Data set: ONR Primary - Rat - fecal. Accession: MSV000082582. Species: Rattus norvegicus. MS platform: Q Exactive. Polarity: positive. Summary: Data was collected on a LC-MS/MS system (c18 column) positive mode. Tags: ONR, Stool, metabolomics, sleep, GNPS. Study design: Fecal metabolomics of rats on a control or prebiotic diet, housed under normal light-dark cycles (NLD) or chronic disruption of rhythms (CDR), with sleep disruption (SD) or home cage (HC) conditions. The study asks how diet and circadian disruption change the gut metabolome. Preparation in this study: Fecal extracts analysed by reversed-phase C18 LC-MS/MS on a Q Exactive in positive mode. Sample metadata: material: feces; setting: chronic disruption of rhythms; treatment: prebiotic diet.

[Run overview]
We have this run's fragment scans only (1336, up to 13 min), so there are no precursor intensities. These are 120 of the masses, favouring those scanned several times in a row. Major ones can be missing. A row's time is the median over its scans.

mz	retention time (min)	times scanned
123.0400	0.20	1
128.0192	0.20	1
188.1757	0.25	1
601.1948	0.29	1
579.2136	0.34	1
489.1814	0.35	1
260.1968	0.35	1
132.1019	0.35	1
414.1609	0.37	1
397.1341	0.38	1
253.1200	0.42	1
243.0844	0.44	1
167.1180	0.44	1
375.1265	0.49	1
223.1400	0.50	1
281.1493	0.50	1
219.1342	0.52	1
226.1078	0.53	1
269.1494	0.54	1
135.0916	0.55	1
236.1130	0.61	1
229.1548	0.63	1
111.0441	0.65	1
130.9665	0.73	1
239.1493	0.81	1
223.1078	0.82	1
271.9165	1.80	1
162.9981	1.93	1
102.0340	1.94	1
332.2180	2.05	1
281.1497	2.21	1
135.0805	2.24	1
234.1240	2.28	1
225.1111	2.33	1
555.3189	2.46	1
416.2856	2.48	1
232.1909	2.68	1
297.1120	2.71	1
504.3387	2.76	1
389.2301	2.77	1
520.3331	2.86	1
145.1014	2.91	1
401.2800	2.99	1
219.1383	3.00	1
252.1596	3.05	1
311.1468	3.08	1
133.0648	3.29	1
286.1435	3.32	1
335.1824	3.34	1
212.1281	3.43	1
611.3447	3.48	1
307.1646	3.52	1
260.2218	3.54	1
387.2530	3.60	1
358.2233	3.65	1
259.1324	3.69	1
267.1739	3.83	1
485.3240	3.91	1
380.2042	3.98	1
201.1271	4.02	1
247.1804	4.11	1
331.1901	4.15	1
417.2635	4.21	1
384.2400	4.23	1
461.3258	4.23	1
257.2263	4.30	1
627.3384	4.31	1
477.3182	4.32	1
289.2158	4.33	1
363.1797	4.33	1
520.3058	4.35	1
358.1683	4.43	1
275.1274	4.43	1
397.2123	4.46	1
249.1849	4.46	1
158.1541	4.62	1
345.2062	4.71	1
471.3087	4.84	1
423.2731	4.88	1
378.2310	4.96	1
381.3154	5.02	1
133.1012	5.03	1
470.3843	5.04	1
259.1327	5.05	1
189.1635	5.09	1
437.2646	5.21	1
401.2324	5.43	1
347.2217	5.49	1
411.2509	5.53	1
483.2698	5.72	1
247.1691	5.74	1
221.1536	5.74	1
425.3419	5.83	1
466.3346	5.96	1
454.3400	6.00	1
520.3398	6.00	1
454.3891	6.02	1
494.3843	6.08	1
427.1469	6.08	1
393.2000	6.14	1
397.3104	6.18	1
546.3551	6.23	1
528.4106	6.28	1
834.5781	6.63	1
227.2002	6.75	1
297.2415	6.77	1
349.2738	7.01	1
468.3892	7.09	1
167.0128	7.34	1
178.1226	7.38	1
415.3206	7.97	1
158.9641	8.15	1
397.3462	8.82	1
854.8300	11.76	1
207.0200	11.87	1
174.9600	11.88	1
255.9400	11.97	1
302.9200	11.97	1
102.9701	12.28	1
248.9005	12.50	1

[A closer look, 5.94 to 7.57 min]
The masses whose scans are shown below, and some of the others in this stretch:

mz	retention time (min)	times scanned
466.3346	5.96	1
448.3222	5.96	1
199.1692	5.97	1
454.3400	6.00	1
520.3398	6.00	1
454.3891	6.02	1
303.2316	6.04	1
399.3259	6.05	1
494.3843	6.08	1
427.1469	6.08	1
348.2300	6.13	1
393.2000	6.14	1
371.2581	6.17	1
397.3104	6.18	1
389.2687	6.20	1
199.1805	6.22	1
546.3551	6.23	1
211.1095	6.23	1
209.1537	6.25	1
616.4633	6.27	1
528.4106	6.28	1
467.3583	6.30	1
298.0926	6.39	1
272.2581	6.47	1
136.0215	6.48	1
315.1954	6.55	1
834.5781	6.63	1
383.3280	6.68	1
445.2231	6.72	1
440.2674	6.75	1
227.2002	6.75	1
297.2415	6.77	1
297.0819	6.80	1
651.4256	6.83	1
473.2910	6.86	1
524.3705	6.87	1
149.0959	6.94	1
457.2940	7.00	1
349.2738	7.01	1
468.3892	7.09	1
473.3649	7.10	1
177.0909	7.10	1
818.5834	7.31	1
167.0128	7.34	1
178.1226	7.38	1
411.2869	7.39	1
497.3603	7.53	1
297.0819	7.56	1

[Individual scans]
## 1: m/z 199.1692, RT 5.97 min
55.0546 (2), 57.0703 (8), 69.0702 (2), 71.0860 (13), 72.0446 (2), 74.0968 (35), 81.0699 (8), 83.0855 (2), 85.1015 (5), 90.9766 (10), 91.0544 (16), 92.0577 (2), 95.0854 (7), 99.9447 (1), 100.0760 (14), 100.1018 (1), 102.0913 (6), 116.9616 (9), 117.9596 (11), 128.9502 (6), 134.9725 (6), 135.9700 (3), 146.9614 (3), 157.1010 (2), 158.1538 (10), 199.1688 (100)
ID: Ion formula C12H23O2+; adduct and structure open. A better scan would help confirm this.

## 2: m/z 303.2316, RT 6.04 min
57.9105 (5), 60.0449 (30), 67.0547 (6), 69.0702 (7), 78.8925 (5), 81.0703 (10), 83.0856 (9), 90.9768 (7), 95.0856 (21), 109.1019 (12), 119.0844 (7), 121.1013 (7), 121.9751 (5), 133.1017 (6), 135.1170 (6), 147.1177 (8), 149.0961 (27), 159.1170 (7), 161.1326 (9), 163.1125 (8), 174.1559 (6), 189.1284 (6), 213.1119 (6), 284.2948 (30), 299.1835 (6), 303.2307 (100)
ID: Ion formula C20H31O2+; adduct and structure open. Confidence 1.00.
Annotated peaks:
  m/z 67.0547 C5H7+
  m/z 69.0702 C5H9+
  m/z 81.0703 C6H9+
  m/z 83.0856 C6H11+
  m/z 95.0856 C7H11+
  m/z 109.1019 C8H13+
  m/z 121.1013 C9H13+
  m/z 133.1017 C10H13+
  m/z 135.1170 C10H15+
  m/z 147.1177 C11H15+
  m/z 149.0961 C10H13O+
  m/z 159.1170 C12H15+
  m/z 161.1326 C12H17+
  m/z 163.1125 C11H15O+
  m/z 189.1284 C13H17O+
  m/z 303.2307 C20H31O2+ precursor

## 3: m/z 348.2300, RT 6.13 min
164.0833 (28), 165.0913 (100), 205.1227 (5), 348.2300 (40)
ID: Candidate ion formulas, none certain: C17H35NO4P+, score 0.50. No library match.

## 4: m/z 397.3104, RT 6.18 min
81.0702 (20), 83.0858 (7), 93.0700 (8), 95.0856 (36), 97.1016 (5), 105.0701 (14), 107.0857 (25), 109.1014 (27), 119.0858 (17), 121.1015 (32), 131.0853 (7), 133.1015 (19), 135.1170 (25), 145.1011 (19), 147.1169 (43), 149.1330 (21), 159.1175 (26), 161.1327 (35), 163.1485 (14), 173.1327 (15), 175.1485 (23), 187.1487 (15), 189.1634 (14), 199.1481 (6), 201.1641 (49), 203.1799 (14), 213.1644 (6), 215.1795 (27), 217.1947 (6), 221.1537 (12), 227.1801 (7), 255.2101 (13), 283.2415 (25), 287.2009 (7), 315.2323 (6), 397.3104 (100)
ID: Ion formula C27H41O2+; adduct and structure open. Confidence 0.99.
Annotated peaks:
  m/z 81.0702 C6H9+
  m/z 83.0858 C6H11+
  m/z 93.0700 C7H9+
  m/z 95.0856 C7H11+
  m/z 97.1016 C7H13+
  m/z 105.0701 C8H9+
  m/z 107.0857 C8H11+
  m/z 109.1014 C8H13+
  m/z 119.0858 C9H11+
  m/z 121.1015 C9H13+
  m/z 131.0853 C10H11+
  m/z 133.1015 C10H13+
  m/z 135.1170 C10H15+
  m/z 145.1011 C11H13+
  m/z 147.1169 C11H15+
  m/z 149.1330 C11H17+
  m/z 159.1175 C12H15+
  m/z 161.1327 C12H17+
  m/z 163.1485 C12H19+
  m/z 173.1327 C13H17+
  m/z 175.1485 C13H19+
  m/z 187.1487 C14H19+
  m/z 189.1634 C14H21+
  m/z 199.1481 C15H19+
  m/z 201.1641 C15H21+
  m/z 203.1799 C15H23+
  m/z 213.1644 C16H21+
  m/z 215.1795 C16H23+
  m/z 217.1947 C16H25+
  m/z 221.1537 C14H21O2+
  m/z 227.1801 C17H23+
  m/z 255.2101 C19H27+
  m/z 283.2415 C21H31+
  m/z 287.2009 C19H27O2+
  m/z 315.2323 C21H31O2+ loss of C6H10
  m/z 397.3104 C27H41O2+ precursor

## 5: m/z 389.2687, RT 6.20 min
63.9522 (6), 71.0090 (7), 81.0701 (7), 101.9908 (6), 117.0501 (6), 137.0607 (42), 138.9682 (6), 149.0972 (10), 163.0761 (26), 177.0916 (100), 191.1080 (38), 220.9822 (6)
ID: Ion formula C24H37O4+; adduct and structure open. A better scan would help confirm this. Confidence 0.97.
Annotated peaks:
  m/z 81.0701 C6H9+
  m/z 137.0607 C8H9O2+
  m/z 149.0972 C10H13O+
  m/z 163.0761 C10H11O2+
  m/z 177.0916 C11H13O2+
Candidates for C24H36O4 [M+H]+, with the chance of each:
  CC(=CCCC1(C)CCc2cc(O)cc(C)c2O1)CCCC(C)CCC(=O)O (in silico) (10%)
  other (90%)

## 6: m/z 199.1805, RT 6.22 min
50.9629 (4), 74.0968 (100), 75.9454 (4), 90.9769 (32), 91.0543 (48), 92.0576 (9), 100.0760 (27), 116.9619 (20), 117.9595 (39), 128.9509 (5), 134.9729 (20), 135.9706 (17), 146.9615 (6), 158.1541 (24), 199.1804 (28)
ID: C11H23N2O+; most likely C11H22N2O as [M+H]+. No structure assigned. Confidence 0.92. Class: Organic carbonic acids and derivatives.
Annotated peaks:
  m/z 74.0968 C4H12N+
  m/z 91.0543 C7H7+
  m/z 100.0760 C5H10NO+ loss of C6H13N
  m/z 158.1541 C9H20NO+ loss of C2H3N
  m/z 199.1804 C11H23N2O+ precursor
Candidates for C11H22N2O [M+H]+, with the chance of each:
  3-cyclohexyl-1,1-diethylurea, CCN(CC)C(=O)NC1CCCCC1 (38%)
  other (62%)

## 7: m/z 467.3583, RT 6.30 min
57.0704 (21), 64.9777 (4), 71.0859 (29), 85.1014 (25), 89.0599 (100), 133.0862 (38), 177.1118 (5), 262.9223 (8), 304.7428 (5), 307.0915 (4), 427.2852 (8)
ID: Tentatively CCCCCCCCCCOCCOCCOCCOCCOCCOCCOCCO or a related isomer (C24H50O8, [M+H]+). Confidence 0.56. Class: Organooxygen compounds.
Annotated peaks:
  m/z 57.0704 C4H9+
  m/z 71.0859 C5H11+
  m/z 85.1014 C6H13+
  m/z 89.0599 C4H9O2+
  m/z 133.0862 C6H13O3+
  m/z 177.1118 C8H17O4+

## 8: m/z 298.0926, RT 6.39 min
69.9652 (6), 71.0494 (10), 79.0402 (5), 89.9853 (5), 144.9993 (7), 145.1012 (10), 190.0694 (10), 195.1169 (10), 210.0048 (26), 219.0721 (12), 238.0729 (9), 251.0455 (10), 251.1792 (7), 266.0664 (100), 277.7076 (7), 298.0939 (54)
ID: C14H20NO2S2+; most likely C14H19NO2S2 as [M+H]+. No structure assigned. Confidence 0.82.
Annotated peaks:
  m/z 71.0494 C4H7O+
  m/z 145.1012 C11H13+
  m/z 190.0694 C11H12NS+
  m/z 210.0048 C9H8NOS2+ loss of C5H12O
  m/z 219.0721 C12H13NOS+•
  m/z 238.0729 C12H16NS2+ loss of C2H4O2
  m/z 266.0664 C13H16NOS2+ loss of CH4O
  m/z 298.0939 C14H20NO2S2+ precursor

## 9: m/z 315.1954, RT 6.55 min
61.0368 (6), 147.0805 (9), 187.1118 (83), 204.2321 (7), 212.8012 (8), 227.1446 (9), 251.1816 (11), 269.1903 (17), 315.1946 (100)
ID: [M+H]+ of C20H26O3; best candidate, uncertain: CC(C)c1ccc2c(c1)C(=O)CC1C(C)(C(=O)O)CCCC21C. Confidence 0.55.
Annotated peaks:
  m/z 147.0805 C10H11O+
  m/z 187.1118 C13H15O+
  m/z 269.1903 C19H25O+ loss of CH2O2
  m/z 315.1946 C20H27O3+ precursor
Candidates for C20H26O3 [M+H]+, with the chance of each:
  CC(C)c1ccc2c(c1)C(=O)CC1C(C)(C(=O)O)CCCC21C (55%)
  CC(C)c1ccc2c(c1)C(=O)CC1C(C)(OC=O)CCCC21C (9%)
  CC(C)c1cc2c(cc1O)C1(C)CCCC3(C)C(=O)OC(C2)C31 (5%)
  CC(C)c1ccc2c(c1)C(=O)CC1(C)C(C(=O)O)CCCC21C (4%)
  other (27%)

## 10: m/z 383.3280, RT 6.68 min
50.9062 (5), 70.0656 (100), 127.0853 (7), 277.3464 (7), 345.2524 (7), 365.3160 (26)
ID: Candidate ion formulas, none certain: C22H43N2O3+, score 0.75. The first would be C22H42N2O3 as [M+H]+. Assuming C22H43N2O3+: peaks explained: 365.3160 C22H41N2O2+, 70.0656 C4H8N+. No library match.

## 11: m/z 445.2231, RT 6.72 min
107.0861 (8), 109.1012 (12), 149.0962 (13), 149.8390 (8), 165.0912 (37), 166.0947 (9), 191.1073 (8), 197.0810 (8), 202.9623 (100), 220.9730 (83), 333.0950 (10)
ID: Likely Docusate, CCCCC(CC)COC(=O)CC(C(=O)OCC(CC)CCCC)S(=O)(=O)O (C20H38O7S, [M+Na]+). Confidence 0.85. Class: Fatty Acyls.
Annotated peaks:
  m/z 107.0861 C8H11+
  m/z 109.1012 C8H13+
  m/z 149.0962 C10H13O+
  m/z 165.0912 C10H13O2+
  m/z 191.1073 C12H15O2+
  m/z 197.0810 C10H13O4+
  m/z 202.9623 C4H4NaO6S+
  m/z 220.9730 C4H6NaO7S+
Candidates for C20H38O7S [M+Na]+, with the chance of each:
  Docusate, CCCCC(CC)COC(=O)CC(C(=O)OCC(CC)CCCC)S(=O)(=O)O (85%)
  other (15%)

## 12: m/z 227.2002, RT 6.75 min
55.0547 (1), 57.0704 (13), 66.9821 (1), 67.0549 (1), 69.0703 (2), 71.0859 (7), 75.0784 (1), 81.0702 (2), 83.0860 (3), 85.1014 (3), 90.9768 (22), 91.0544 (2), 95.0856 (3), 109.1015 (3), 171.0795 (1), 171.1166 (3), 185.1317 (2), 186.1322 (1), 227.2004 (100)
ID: Ion formula C14H27O2+; adduct and structure open. Confidence 1.00.
Annotated peaks:
  m/z 55.0547 C4H7+
  m/z 57.0704 C4H9+
  m/z 67.0549 C5H7+
  m/z 69.0703 C5H9+
  m/z 71.0859 C5H11+
  m/z 81.0702 C6H9+
  m/z 83.0860 C6H11+
  m/z 85.1014 C6H13+
  m/z 91.0544 C7H7+
  m/z 95.0856 C7H11+
  m/z 109.1015 C8H13+
  m/z 227.2004 C14H27O2+ precursor

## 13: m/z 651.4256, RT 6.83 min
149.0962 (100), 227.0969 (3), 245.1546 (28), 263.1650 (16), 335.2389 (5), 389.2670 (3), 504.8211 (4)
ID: By mass alone: 149.0962 C10H13O+. Candidate ion formulas, none certain: C35H64NaO7S+, score 0.21. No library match.

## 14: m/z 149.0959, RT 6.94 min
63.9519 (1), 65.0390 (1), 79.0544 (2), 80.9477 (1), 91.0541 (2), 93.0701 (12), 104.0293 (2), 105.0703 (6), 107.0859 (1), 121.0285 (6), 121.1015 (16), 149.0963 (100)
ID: Ion formula C10H13O+; adduct and structure open. Confidence 1.00.
Annotated peaks:
  m/z 65.0390 C5H5+ loss of C5H8O
  m/z 79.0544 C6H7+ loss of C4H6O
  m/z 91.0541 C7H7+ loss of C3H6O
  m/z 93.0701 C7H9+ loss of C3H4O
  m/z 105.0703 C8H9+ loss of C2H4O
  m/z 107.0859 C8H11+ loss of C2H2O
  m/z 121.1015 C9H13+ loss of CO
  m/z 149.0963 C10H13O+ precursor

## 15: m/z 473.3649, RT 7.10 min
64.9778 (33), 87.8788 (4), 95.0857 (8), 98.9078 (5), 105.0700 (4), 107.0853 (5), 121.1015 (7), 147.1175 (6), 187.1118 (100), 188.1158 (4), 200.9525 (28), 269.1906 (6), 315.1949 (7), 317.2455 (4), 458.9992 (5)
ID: By mass alone: 147.1175 C11H15+, 121.1015 C9H13+, 95.0857 C7H11+. No formula scored well. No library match.

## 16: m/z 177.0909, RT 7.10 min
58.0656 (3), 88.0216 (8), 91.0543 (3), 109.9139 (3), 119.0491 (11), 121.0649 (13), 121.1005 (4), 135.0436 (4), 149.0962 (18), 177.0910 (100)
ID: Ion formula C11H13O2+; adduct and structure open. Confidence 1.00.
Annotated peaks:
  m/z 91.0543 C7H7+ loss of C4H6O2
  m/z 119.0491 C8H7O+ loss of C3H6O
  m/z 121.0649 C8H9O+ loss of C3H4O
  m/z 121.1005 C9H13+ loss of C2O2
  m/z 135.0436 C8H7O2+ loss of C3H6
  m/z 149.0962 C10H13O+ loss of CO
  m/z 177.0910 C11H13O2+ precursor

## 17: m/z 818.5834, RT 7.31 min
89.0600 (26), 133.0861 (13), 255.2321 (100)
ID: Likely CCCCCCCCCCCCCC(=O)OCCOCCOCCOCCOCCOCCOCCOCCOCCOCCOCCOCCOCCO or a close isomer (C40H80O15, [M+NH4]+). Confidence 0.76.
Annotated peaks:
  m/z 89.0600 C4H9O2+
  m/z 133.0861 C6H13O3+
  m/z 255.2321 C16H31O2+

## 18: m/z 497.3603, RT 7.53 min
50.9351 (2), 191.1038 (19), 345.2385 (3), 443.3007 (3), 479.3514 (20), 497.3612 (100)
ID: Ion formula probably C30H50NaO4+. Confidence 0.89.
Annotated peaks:
  m/z 191.1038 C10H16NaO2+
  m/z 479.3514 C30H48NaO3+ loss of H2O
  m/z 497.3612 C30H50NaO4+ precursor

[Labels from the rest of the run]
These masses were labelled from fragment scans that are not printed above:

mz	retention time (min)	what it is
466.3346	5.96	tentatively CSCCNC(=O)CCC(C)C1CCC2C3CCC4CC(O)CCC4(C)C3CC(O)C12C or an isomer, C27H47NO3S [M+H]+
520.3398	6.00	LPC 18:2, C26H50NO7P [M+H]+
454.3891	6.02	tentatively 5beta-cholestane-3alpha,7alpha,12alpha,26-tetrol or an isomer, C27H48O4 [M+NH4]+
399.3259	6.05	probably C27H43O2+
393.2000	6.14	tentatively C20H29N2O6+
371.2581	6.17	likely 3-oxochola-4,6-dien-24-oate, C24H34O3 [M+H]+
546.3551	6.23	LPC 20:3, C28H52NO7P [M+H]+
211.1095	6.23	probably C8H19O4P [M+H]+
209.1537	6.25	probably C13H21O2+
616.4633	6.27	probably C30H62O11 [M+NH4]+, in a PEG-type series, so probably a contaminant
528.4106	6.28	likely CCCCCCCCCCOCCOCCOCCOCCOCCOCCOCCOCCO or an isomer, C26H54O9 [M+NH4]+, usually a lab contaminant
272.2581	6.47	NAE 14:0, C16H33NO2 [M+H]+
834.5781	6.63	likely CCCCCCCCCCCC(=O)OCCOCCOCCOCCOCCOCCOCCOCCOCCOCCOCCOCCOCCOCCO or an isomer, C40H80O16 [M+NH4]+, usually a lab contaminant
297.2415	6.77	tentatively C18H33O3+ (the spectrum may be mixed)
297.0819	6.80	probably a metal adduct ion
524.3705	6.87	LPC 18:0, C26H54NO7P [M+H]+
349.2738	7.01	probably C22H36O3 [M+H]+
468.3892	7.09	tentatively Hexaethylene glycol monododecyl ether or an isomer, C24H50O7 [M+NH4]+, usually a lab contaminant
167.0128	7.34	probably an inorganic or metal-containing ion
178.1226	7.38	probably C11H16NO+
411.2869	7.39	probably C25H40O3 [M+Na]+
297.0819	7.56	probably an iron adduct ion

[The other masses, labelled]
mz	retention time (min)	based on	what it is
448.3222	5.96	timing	probably [M+H-H2O]+ of the molecule that gives 466.3346 (C27H47NO3S)
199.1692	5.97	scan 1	probably C12H23O2+
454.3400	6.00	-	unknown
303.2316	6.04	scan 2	C20H31O2+
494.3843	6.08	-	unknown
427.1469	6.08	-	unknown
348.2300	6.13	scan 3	unknown
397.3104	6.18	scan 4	C27H41O2+
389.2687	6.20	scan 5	probably C24H37O4+
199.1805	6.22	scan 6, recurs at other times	probably C11H22N2O [M+H]+ (perhaps background, or a peak's tail)
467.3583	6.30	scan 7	tentatively CCCCCCCCCCOCCOCCOCCOCCOCCOCCOCCO or an isomer, C24H50O8 [M+H]+, usually a lab contaminant
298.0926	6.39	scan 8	probably C14H19NO2S2 [M+H]+
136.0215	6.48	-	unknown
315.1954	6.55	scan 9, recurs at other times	tentatively CC(C)c1ccc2c(c1)C(=O)CC1C(C)(C(=O)O)CCCC21C, C20H26O3 [M+H]+ (perhaps background, or a peak's tail)
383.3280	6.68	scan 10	unknown
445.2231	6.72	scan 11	likely Docusate, C20H38O7S [M+Na]+, usually a lab contaminant
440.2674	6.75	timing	probably [M+NH4]+ of the molecule that gives 445.2231 (likely Docusate), usually a lab contaminant
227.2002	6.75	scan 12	C14H27O2+
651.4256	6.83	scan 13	unknown
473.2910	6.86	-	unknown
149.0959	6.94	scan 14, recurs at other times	C10H13O+ (perhaps background, or a peak's tail)
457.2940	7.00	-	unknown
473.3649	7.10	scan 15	unknown
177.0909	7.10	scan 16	C11H13O2+
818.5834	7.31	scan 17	likely CCCCCCCCCCCCCC(=O)OCCOCCOCCOCCOCCOCCOCCOCCOCCOCCOCCOCCOCCO or an isomer, C40H80O15 [M+NH4]+, usually a lab contaminant
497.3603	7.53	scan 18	tentatively C30H50NaO4+

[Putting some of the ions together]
- At 5.96 min, 2 masses probably come from one molecule, tentatively CSCCNC(=O)CCC(C)C1CCC2C3CCC4CC(O)CCC4(C)C3CC(O)C12C or an isomer (C27H47NO3S): 466.3346 [M+H]+ and 448.3222 [M+H-H2O]+.
- At 6.72 min, 2 masses probably come from one molecule, likely Docusate (C20H38O7S), usually a lab contaminant: 445.2231 [M+Na]+ and 440.2674 [M+NH4]+.